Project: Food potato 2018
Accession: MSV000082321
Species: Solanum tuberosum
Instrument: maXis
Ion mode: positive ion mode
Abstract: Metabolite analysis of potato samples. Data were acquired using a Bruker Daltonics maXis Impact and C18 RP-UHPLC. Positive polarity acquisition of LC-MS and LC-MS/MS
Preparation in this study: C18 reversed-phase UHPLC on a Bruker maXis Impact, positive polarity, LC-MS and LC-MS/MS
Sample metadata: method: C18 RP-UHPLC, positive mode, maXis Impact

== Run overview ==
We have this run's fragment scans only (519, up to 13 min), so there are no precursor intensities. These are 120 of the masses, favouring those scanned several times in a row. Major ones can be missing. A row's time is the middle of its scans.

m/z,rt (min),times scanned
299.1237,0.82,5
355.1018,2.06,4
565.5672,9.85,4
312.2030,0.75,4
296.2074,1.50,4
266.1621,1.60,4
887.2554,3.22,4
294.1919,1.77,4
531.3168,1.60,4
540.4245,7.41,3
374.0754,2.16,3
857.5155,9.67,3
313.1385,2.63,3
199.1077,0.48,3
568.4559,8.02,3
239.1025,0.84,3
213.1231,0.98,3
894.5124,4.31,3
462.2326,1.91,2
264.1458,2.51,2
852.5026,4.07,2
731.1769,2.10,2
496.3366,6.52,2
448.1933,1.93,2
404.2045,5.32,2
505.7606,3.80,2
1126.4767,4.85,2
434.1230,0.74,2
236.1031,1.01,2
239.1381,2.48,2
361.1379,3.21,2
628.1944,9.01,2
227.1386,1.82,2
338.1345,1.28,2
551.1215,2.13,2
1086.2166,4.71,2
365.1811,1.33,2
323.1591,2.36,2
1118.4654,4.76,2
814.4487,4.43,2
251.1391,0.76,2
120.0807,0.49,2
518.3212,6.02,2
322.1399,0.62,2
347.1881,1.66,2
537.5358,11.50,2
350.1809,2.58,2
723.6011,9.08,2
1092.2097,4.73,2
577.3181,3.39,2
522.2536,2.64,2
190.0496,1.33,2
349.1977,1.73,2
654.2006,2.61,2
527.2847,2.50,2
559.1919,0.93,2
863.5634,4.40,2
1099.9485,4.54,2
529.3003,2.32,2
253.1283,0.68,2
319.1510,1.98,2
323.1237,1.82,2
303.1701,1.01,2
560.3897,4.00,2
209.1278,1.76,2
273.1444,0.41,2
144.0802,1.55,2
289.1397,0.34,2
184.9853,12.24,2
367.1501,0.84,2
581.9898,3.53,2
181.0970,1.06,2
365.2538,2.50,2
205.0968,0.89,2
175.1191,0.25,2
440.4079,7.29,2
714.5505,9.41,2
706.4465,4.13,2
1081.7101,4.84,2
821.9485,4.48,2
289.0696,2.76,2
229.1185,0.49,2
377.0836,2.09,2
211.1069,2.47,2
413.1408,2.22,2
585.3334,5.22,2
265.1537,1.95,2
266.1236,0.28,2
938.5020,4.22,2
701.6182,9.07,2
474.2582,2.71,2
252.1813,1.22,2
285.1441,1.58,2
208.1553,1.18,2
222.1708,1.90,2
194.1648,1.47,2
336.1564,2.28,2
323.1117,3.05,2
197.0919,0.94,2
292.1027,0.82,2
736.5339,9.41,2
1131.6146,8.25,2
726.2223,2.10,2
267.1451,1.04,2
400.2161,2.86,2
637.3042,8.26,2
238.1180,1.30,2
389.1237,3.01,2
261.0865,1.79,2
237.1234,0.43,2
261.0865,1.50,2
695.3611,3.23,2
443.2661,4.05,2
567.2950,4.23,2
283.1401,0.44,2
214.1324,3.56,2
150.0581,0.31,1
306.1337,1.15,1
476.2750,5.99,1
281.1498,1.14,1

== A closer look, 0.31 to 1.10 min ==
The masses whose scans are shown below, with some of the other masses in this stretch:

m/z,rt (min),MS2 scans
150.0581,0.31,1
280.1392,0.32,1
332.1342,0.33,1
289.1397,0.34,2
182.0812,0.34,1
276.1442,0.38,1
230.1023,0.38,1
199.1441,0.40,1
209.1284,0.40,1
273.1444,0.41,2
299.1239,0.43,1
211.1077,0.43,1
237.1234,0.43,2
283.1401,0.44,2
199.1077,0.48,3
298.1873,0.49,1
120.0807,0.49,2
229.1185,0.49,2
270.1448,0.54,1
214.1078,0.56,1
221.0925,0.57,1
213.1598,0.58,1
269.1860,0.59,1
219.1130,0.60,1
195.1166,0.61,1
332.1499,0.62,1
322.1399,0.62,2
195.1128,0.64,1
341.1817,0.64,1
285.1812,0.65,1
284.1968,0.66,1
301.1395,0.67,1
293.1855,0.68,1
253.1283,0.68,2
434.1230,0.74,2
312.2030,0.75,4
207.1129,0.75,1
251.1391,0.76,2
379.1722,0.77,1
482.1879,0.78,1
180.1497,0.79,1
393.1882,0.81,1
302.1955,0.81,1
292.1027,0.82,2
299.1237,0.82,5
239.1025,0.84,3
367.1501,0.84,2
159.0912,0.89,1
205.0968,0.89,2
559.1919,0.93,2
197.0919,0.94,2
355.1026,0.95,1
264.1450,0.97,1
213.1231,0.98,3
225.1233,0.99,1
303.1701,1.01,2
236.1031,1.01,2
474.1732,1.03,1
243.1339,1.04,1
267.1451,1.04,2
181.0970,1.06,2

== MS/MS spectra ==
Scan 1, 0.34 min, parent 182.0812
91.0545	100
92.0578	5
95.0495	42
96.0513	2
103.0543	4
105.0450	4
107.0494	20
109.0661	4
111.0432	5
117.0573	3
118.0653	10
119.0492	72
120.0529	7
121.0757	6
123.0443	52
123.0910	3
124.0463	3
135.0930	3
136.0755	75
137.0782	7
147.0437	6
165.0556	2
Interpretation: [M+H]+ of Tyrosine (C9H11NO3); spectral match. C(N)(Cc1ccc(O)cc1)C(=O)O.
Peak formulas, by exact mass: 147.0437: C9H7O2+; 136.0755: C8H10NO+ tyrosine immonium; 123.0443: C7H7O2+; 119.0492: C8H7O+; 118.0653: C8H8N+; 107.0494: C7H7O+ hydroxybenzyl; 103.0543: C8H7+; 95.0495: C6H7O+; 91.0545: C7H7+ benzyl/tropylium

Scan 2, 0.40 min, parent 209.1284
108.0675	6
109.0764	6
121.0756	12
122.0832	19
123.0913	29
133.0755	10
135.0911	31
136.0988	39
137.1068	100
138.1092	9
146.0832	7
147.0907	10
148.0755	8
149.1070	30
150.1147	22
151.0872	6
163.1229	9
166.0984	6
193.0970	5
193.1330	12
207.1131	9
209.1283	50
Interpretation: Composition C11H17N2O2+; not identified further.
Peak formulas, by exact mass: 209.1283: precursor; 193.0970: C10H13N2O2+; 163.1229: C10H15N2+; 151.0872: C8H11N2O+; 149.1070: C9H13N2+; 148.0755: C9H10NO+; 147.0907: C9H11N2+; 137.1068: C8H13N2+; 135.0911: C8H11N2+; 133.0755: C8H9N2+; 123.0913: C7H11N2+; 121.0756: C7H9N2+; 109.0764: C6H9N2+

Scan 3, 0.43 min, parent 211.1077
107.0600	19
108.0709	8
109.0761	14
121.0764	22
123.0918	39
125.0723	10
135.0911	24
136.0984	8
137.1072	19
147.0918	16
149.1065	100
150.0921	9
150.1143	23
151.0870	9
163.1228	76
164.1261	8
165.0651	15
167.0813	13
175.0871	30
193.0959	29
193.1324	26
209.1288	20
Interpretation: Likely formula C10H14N2O3 ([M+H]+, ion C10H15N2O3+).
Peak formulas, by exact mass: 193.0959: C10H13N2O2+; 175.0871: C10H11N2O+; 167.0813: C8H11N2O2+; 165.0651: C8H9N2O2+; 151.0870: C8H11N2O+; 150.0921: C9H12NO+; 149.1065: C9H13N2+; 147.0918: C9H11N2+; 137.1072: C8H13N2+; 135.0911: C8H11N2+; 123.0918: C7H11N2+; 121.0764: C7H9N2+; 109.0761: C6H9N2+; 107.0600: C6H7N2+

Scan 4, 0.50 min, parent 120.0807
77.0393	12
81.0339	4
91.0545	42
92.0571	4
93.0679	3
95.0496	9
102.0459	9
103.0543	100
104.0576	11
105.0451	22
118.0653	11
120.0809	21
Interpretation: Composition C8H10N+; not identified further.
Peak formulas, by exact mass: 120.0809: precursor; 103.0543: C8H7+; 91.0545: C7H7+; 77.0393: C6H5+

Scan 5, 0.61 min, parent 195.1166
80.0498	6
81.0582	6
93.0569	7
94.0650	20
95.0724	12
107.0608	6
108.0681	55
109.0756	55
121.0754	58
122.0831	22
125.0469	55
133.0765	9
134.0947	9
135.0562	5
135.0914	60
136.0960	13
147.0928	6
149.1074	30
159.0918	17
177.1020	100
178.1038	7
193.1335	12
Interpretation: No formula scored well. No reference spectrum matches.

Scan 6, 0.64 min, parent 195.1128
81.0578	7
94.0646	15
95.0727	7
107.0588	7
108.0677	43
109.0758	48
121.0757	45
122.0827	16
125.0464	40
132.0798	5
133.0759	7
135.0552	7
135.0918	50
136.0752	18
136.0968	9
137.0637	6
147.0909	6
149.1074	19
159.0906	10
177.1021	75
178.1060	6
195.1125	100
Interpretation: Likely formula C10H14N2O2 ([M+H]+, ion C10H15N2O2+).
Peak formulas, by exact mass: 195.1125: precursor; 177.1021: C10H13N2O+; 159.0906: C10H11N2+; 149.1074: C9H13N2+; 147.0909: C9H11N2+; 136.0752: C8H10NO+; 135.0918: C8H11N2+; 135.0552: C7H7N2O+; 133.0759: C8H9N2+; 132.0798: C9H10N+; 121.0757: C7H9N2+; 109.0758: C6H9N2+; 107.0588: C6H7N2+; 94.0646: C6H8N+

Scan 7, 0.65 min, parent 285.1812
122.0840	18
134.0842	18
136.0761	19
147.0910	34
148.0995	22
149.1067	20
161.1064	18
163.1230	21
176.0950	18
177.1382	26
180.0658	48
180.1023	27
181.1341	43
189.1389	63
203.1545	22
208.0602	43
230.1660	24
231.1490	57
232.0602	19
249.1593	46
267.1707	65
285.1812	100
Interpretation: Neutral losses: H2O to 267.1707, 2 H2O to 249.1593, 3 H2O to 231.1490. Tentative formulas, best first: C14H25N2O4+, score 0.79. The first would be C14H24N2O4 as [M+H]+. If C14H25N2O4+: assigned product ions: 267.1707 C14H23N2O3+, 249.1593 C14H21N2O2+, 231.1490 C14H19N2O+, 203.1545 C13H19N2+, 189.1389 C12H17N2+, 181.1341 C10H17N2O+, 180.1023 C10H14NO2+, 177.1382 C11H17N2+, 163.1230 C10H15N2+, 149.1067 C9H13N2+, 147.0910 C9H11N2+, 136.0761 C8H10NO+. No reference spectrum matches.

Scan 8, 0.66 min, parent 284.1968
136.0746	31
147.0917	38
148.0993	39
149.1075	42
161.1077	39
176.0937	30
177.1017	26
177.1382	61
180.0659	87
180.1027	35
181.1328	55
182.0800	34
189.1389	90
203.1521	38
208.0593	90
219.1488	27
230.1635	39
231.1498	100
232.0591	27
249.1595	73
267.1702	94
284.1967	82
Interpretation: Likely formula C14H25N3O3 ([M+H]+, ion C14H26N3O3+). Likely class: Diazines.
Peak formulas, by exact mass: 284.1967: precursor; 267.1702: C14H23N2O3+; 249.1595: C14H21N2O2+; 231.1498: C14H19N2O+; 230.1635: C14H20N3+; 219.1488: C13H19N2O+; 203.1521: C13H19N2+; 189.1389: C12H17N2+; 182.0800: C9H12NO3+; 181.1328: C10H17N2O+; 180.1027: C10H14NO2+; 177.1382: C11H17N2+; 149.1075: C9H13N2+; 147.0917: C9H11N2+; 136.0746: C8H10NO+

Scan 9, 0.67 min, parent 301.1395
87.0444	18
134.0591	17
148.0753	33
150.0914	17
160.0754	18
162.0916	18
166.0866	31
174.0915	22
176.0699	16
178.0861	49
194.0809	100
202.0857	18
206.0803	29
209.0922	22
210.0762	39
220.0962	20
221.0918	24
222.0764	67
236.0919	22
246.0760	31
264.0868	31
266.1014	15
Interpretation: Composition C13H21N2O6+; not identified further. A better scan would help confirm this.
Peak formulas, by exact mass: 266.1014: C13H16NO5+; 236.0919: C12H14NO4+; 222.0764: C11H12NO4+; 221.0918: C11H13N2O3+; 220.0962: C12H14NO3+; 210.0762: C10H12NO4+; 209.0922: C10H13N2O3+; 206.0803: C11H12NO3+; 202.0857: C12H12NO2+; 194.0809: C10H12NO3+; 178.0861: C10H12NO2+; 176.0699: C10H10NO2+; 174.0915: C11H12NO+; 166.0866: C9H12NO2+; 162.0916: C10H12NO+; 160.0754: C10H10NO+; 150.0914: C9H12NO+; 148.0753: C9H10NO+; 134.0591: C8H8NO+; 87.0444: C4H7O2+

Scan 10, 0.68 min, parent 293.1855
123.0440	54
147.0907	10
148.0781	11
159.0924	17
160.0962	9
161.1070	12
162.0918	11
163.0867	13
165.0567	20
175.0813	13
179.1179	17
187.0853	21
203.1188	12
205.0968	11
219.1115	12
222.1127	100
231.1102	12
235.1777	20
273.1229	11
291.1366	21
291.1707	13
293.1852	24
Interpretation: Best ion formula, uncertain: C16H25N2O3+. This spectrum alone may not be enough to confirm it.
Peak formulas, by exact mass: 293.1852: precursor; 235.1777: C14H23N2O+; 231.1102: C13H15N2O2+; 222.1127: C12H16NO3+; 219.1115: C12H15N2O2+; 205.0968: C11H13N2O2+; 203.1188: C12H15N2O+; 179.1179: C10H15N2O+; 163.0867: C9H11N2O+; 162.0918: C10H12NO+; 161.1070: C10H13N2+; 160.0962: C7H14NO3+; 159.0924: C10H11N2+; 147.0907: C9H11N2+; 123.0440: C7H7O2+
Possible structures for C16H24N2O3 [M+H]+ (probability): COC(=O)C(Cc1ccccc1)NC(=O)C(N)CC(C)C 0.15; not listed 0.85

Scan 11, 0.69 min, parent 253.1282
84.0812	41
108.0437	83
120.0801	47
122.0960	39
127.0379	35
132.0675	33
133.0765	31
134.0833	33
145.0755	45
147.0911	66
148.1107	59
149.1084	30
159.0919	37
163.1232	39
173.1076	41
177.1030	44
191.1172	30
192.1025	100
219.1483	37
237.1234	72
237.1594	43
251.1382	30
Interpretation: Likely formula C11H16N4O3 ([M+H]+, ion C11H17N4O3+). A better scan would help confirm this.
Peak formulas, by exact mass: 177.1030: C10H13N2O+; 163.1232: C10H15N2+; 159.0919: C10H11N2+; 148.1107: C10H14N+; 147.0911: C9H11N2+; 145.0755: C9H9N2+; 133.0765: C8H9N2+; 127.0379: C6H7O3+; 122.0960: C8H12N+; 120.0801: C8H10N+; 108.0437: C6H6NO+; 84.0812: C5H10N+

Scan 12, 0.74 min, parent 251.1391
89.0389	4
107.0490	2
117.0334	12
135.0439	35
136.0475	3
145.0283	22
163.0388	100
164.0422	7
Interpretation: [M+H]+ of C13H18N2O3, probably Caffeoyl putrescin, NCCCCNC(=O)C=Cc1ccc(O)c(O)c1.
Peak formulas, by exact mass: 163.0388: C9H7O3+ caffeoyl acylium; 135.0439: C8H7O2+; 117.0334: C8H5O+
Possible structures for C13H18N2O3 [M+H]+ (probability): Caffeoyl putrescin, NCCCCNC(=O)C=Cc1ccc(O)c(O)c1 0.88; not listed 0.12

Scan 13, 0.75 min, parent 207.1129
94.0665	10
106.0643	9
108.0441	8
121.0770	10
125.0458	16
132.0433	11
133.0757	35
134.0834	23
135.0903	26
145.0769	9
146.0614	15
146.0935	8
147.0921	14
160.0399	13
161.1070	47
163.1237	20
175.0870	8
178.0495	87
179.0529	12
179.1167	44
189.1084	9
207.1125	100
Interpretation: Likely formula C11H14N2O2 ([M+H]+, ion C11H15N2O2+).
Peak formulas, by exact mass: 207.1125: precursor; 179.1167: C10H15N2O+; 175.0870: C10H11N2O+; 163.1237: C10H15N2+; 161.1070: C10H13N2+; 147.0921: C9H11N2+; 145.0769: C9H9N2+; 135.0903: C8H11N2+; 133.0757: C8H9N2+; 132.0433: C8H6NO+; 108.0441: C6H6NO+; 106.0643: C7H8N+

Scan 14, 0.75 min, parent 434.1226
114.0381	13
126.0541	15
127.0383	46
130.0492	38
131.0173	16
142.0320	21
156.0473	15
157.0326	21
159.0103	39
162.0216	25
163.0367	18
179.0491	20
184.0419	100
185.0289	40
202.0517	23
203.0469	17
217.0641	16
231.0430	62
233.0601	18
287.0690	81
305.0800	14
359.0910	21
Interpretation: Likely formula C16H23N3O9S ([M+H]+, ion C16H24N3O9S+).
Peak formulas, by exact mass: 359.0910: C14H19N2O7S+; 305.0800: C11H17N2O6S+; 287.0690: C11H15N2O5S+; 202.0517: C8H12NO3S+; 185.0289: C4H9O8+; 184.0419: C8H10NO2S+; 162.0216: C5H8NO3S+; 159.0103: C6H7O3S+; 156.0473: C7H10NOS+; 142.0320: C6H8NOS+; 130.0492: C5H8NO3+; 127.0383: C6H7O3+; 126.0541: C6H8NO2+; 114.0381: C5H8NS+

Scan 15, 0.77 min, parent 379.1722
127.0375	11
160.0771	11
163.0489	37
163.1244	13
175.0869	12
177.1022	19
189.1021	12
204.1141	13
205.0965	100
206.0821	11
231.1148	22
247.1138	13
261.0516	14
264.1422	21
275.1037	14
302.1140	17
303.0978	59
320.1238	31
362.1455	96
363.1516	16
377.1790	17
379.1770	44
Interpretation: Likely formula C16H22N6O5 ([M+H]+, ion C16H23N6O5+).
Peak formulas, by exact mass: 362.1455: C16H20N5O5+; 320.1238: C15H18N3O5+; 302.1140: C15H16N3O4+; 261.0516: C12H9N2O5+; 247.1138: C7H15N6O4+; 205.0965: C11H13N2O2+; 189.1021: C11H13N2O+; 177.1022: C10H13N2O+; 175.0869: C10H11N2O+; 163.0489: C8H7N2O2+; 127.0375: C6H7O3+

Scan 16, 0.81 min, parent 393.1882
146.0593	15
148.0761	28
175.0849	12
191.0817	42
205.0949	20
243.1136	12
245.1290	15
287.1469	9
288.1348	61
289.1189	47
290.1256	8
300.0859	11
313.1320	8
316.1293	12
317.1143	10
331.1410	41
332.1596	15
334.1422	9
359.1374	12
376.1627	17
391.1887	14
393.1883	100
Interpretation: Neutral losses: NH3 to 376.1627. Tentative formulas, best first: C22H25N4O3+, score 0.23; C20H26N4NaO3+, score 0.08. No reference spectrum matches.

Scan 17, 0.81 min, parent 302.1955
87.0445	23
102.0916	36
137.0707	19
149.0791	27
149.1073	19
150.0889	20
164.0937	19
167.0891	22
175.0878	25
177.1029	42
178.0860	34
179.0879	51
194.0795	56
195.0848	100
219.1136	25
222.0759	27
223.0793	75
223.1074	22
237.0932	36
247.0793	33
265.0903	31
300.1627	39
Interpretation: Composition C15H28NO5+; not identified further. A better scan would help confirm this. Much of the strong signal is not assigned to this ion.

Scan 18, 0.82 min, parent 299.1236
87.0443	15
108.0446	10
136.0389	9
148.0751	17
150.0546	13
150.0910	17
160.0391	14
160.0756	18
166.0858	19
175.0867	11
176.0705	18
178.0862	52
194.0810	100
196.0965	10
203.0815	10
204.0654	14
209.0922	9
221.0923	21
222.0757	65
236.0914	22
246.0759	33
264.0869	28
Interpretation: Best ion formula, uncertain: C13H19N2O6+.
Peak formulas, by exact mass: 264.0869: C13H14NO5+; 246.0759: C13H12NO4+; 236.0914: C12H14NO4+; 222.0757: C11H12NO4+; 221.0923: C11H13N2O3+; 209.0922: C10H13N2O3+; 204.0654: C11H10NO3+; 203.0815: C11H11N2O2+; 196.0965: C10H14NO3+; 194.0810: C10H12NO3+; 178.0862: C10H12NO2+; 176.0705: C10H10NO2+; 175.0867: C10H11N2O+; 166.0858: C9H12NO2+; 160.0756: C10H10NO+; 160.0391: C9H6NO2+; 150.0910: C9H12NO+; 150.0546: C8H8NO2+; 148.0751: C9H10NO+; 136.0389: C7H6NO2+; 108.0446: C6H6NO+; 87.0443: C4H7O2+

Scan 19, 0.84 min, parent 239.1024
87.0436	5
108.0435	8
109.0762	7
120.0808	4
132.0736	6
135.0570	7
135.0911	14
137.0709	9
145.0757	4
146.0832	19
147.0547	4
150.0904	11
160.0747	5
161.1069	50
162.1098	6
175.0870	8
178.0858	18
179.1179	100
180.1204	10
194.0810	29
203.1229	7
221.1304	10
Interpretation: Likely formula C11H14N2O4 ([M+H]+, ion C11H15N2O4+).
Peak formulas, by exact mass: 194.0810: C10H12NO3+; 178.0858: C10H12NO2+; 175.0870: C10H11N2O+; 161.1069: C10H13N2+; 160.0747: C10H10NO+; 150.0904: C9H12NO+; 147.0547: C8H7N2O+; 145.0757: C9H9N2+; 137.0709: C7H9N2O+; 135.0911: C8H11N2+; 120.0808: C8H10N+; 109.0762: C6H9N2+; 108.0435: C6H6NO+; 87.0436: C4H7O2+

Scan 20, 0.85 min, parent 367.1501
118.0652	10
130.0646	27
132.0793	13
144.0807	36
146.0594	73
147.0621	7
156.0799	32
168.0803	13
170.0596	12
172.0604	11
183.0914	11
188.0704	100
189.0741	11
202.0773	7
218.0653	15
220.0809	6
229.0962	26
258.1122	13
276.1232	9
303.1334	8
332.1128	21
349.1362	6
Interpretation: Putatively 1-beta-D-Glucopyranosyl-L-tryptophan (C17H22N2O7, [M+H]+): NC(Cc1cn(C2OC(CO)C(O)C(O)C2O)c2ccccc12)C(=O)O.
Peak formulas, by exact mass: 332.1128: C17H18NO6+; 303.1334: C16H19N2O4+; 276.1232: C15H18NO4+; 258.1122: C15H16NO3+; 229.0962: C13H13N2O2+; 220.0809: C8H14NO6+; 218.0653: C8H12NO6+; 188.0704: C11H10NO2+; 183.0914: C12H11N2+; 172.0604: C7H10NO4+; 170.0596: C11H8NO+; 168.0803: C12H10N+; 156.0799: C11H10N+; 146.0594: C9H8NO+; 144.0807: C10H10N+; 132.0793: C9H10N+; 130.0646: C9H8N+ indolylmethyl (quinolinium); 118.0652: C8H8N+

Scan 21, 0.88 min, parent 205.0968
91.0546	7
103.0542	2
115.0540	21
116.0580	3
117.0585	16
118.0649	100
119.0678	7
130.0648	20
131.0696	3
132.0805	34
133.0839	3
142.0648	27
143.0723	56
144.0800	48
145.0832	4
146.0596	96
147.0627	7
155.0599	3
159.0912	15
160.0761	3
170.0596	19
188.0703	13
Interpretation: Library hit: Tryptophan; C11H12N2O2; [M+H]+; NC(Cc1c[nH]c2ccccc12)C(=O)O.
Peak formulas, by exact mass: 188.0703: C11H10NO2+; 170.0596: C11H8NO+; 159.0912: C10H11N2+ tryptophan immonium; 146.0596: C9H8NO+; 144.0800: C10H10N+; 142.0648: C10H8N+; 132.0805: C9H10N+; 130.0648: C9H8N+ indolylmethyl (quinolinium); 118.0649: C8H8N+; 115.0540: C9H7+; 91.0546: C7H7+

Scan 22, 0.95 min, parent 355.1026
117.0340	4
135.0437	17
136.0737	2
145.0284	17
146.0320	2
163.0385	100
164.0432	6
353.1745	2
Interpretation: [M+H]+, C16H18O9, O=C(C=Cc1ccc(O)c(O)c1)OC1CC(O)(C(=O)O)CC(O)C1O, Chlorogenic Acid [level 2] Could also be Cryptochlorogenic acid (O=C(C=Cc1ccc(O)c(O)c1)OC1C(O)CC(O)(C(=O)O)CC1O).
Peak formulas, by exact mass: 163.0385: C9H7O3+; 145.0284: C9H5O2+; 135.0437: C8H7O2+; 117.0340: C8H5O+

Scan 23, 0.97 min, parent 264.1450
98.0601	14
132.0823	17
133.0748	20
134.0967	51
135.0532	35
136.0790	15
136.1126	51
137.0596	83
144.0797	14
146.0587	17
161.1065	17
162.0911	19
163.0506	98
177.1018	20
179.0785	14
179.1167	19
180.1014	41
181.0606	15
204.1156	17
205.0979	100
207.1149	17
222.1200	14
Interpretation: No formula scored well. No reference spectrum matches.

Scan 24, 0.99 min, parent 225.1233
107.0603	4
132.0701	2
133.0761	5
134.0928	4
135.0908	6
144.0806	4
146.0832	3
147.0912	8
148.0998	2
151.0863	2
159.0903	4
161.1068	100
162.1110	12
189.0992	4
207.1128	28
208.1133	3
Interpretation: Likely formula C11H16N2O3 ([M+H]+, ion C11H17N2O3+).
Peak formulas, by exact mass: 207.1128: C11H15N2O2+; 161.1068: C10H13N2+; 159.0903: C10H11N2+; 147.0912: C9H11N2+; 144.0806: C10H10N+; 135.0908: C8H11N2+; 133.0761: C8H9N2+

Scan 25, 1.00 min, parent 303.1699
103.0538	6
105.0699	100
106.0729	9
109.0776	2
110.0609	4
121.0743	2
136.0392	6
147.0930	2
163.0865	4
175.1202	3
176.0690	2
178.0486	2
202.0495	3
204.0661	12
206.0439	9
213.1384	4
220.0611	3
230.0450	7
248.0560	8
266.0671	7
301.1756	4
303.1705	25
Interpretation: Best ion formula, uncertain: C17H23N2O3+.
Peak formulas, by exact mass: 303.1705: precursor; 213.1384: C14H17N2+; 204.0661: C11H10NO3+; 136.0392: C7H6NO2+; 110.0609: C6H8NO+; 105.0699: C8H9+; 103.0538: C8H7+

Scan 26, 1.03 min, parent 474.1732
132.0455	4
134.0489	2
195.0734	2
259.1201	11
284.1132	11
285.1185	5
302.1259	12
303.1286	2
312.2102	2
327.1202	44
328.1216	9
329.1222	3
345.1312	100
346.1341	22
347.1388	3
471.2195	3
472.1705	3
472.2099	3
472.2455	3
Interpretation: [M+H]+ of C20H23N7O7, probably Folinic acid, Nc1nc(=O)c2c([nH]1)NCC(CNc1ccc(C(=O)NC(CCC(=O)O)C(=O)O)cc1)N2C=O.
Possible structures for C20H23N7O7 [M+H]+ (probability): Folinic acid, Nc1nc(=O)c2c([nH]1)NCC(CNc1ccc(C(=O)NC(CCC(=O)O)C(=O)O)cc1)N2C=O 0.74; CN1C(=O)c2nc(N)nc(=O)n2CC1CNc1ccc(C(=O)NC(CCC(=O)O)C(=O)O)cc1 0.05; 10-Formyltetrahydrofolate, Nc1nc2c(c(=O)[nH]1)NC(CN(C=O)c1ccc(C(=O)NC(CCC(=O)O)C(=O)O)cc1)CN2 0.03; not listed 0.18

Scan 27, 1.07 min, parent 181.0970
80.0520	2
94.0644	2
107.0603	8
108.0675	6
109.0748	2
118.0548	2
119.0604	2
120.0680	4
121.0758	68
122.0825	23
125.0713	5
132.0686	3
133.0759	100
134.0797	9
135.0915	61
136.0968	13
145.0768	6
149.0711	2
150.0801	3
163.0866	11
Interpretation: Composition C9H13N2O2+; not identified further.
Peak formulas, by exact mass: 163.0866: C9H11N2O+; 145.0768: C9H9N2+; 135.0915: C8H11N2+; 133.0759: C8H9N2+; 125.0713: C6H9N2O+; 121.0758: C7H9N2+; 107.0603: C6H7N2+

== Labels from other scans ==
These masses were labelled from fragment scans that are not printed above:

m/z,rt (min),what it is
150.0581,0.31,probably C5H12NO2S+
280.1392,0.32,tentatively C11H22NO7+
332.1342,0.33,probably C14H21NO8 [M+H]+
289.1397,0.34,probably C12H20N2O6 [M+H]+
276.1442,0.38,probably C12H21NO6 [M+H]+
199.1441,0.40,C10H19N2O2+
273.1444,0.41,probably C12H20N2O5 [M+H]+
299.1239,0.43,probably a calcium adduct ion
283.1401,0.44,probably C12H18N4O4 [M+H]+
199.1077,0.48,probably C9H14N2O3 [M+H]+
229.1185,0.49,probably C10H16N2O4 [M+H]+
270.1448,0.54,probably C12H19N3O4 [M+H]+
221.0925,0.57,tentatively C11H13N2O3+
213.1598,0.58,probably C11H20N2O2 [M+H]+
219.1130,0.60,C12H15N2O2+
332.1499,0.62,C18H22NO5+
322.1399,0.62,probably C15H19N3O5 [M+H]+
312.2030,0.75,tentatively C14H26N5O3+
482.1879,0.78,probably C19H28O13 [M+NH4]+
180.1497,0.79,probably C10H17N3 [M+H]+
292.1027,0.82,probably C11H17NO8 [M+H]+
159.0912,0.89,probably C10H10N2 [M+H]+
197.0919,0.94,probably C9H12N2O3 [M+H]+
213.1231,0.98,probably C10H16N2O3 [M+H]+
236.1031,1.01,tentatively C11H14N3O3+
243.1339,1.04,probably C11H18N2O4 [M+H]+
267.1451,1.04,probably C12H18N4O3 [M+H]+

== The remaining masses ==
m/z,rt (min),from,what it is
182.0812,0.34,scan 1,"putatively Tyrosine, C9H11NO3 [M+H]+"
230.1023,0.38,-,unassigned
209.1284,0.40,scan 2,C11H17N2O2+
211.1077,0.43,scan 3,probably C10H14N2O3 [M+H]+
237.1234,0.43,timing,probably [M+H-2H2O]+ of the molecule that gives 273.1444 (C12H20N2O5)
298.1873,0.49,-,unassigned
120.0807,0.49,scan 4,C8H10N+
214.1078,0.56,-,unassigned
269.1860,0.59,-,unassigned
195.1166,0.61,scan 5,unassigned
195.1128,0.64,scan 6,probably C10H14N2O2 [M+H]+
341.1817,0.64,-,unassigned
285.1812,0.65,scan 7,unassigned
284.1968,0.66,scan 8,probably C14H25N3O3 [M+H]+
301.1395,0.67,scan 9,probably C13H21N2O6+
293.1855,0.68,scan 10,tentatively C16H25N2O3+
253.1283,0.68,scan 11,probably C11H16N4O3 [M+H]+
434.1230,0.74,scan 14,probably C16H23N3O9S [M+H]+
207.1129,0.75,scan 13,probably C11H14N2O2 [M+H]+
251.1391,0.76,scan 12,"likely Caffeoyl putrescin, C13H18N2O3 [M+H]+"
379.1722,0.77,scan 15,probably C16H22N6O5 [M+H]+
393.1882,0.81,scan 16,unassigned
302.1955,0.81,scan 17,probably C15H28NO5+ (the spectrum may be mixed)
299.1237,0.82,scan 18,tentatively C13H19N2O6+
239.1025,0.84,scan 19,probably C11H14N2O4 [M+H]+
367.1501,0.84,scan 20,"putatively 1-beta-D-Glucopyranosyl-L-tryptophan, C17H22N2O7 [M+H]+"
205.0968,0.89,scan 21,"putatively Tryptophan, C11H12N2O2 [M+H]+"
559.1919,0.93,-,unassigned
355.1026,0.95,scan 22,"putatively Chlorogenic Acid or an isomer, C16H18O9 [M+H]+"
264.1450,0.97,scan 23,unassigned
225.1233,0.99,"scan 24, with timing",probably [M+H-H2O]+ of the molecule that gives 243.1339 (C11H18N2O4)
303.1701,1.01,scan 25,tentatively C17H23N2O3+
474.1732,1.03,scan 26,"likely Folinic acid, C20H23N7O7 [M+H]+"
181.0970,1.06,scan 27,C9H13N2O2+

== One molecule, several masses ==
- At 0.41 min, 2 masses probably come from one molecule, C12H20N2O5: 273.1444 [M+H]+ and 237.1234 [M+H-2H2O]+.
- At 1.04 min, 2 masses probably come from one molecule, C11H18N2O4: 243.1339 [M+H]+ and 225.1233 [M+H-H2O]+.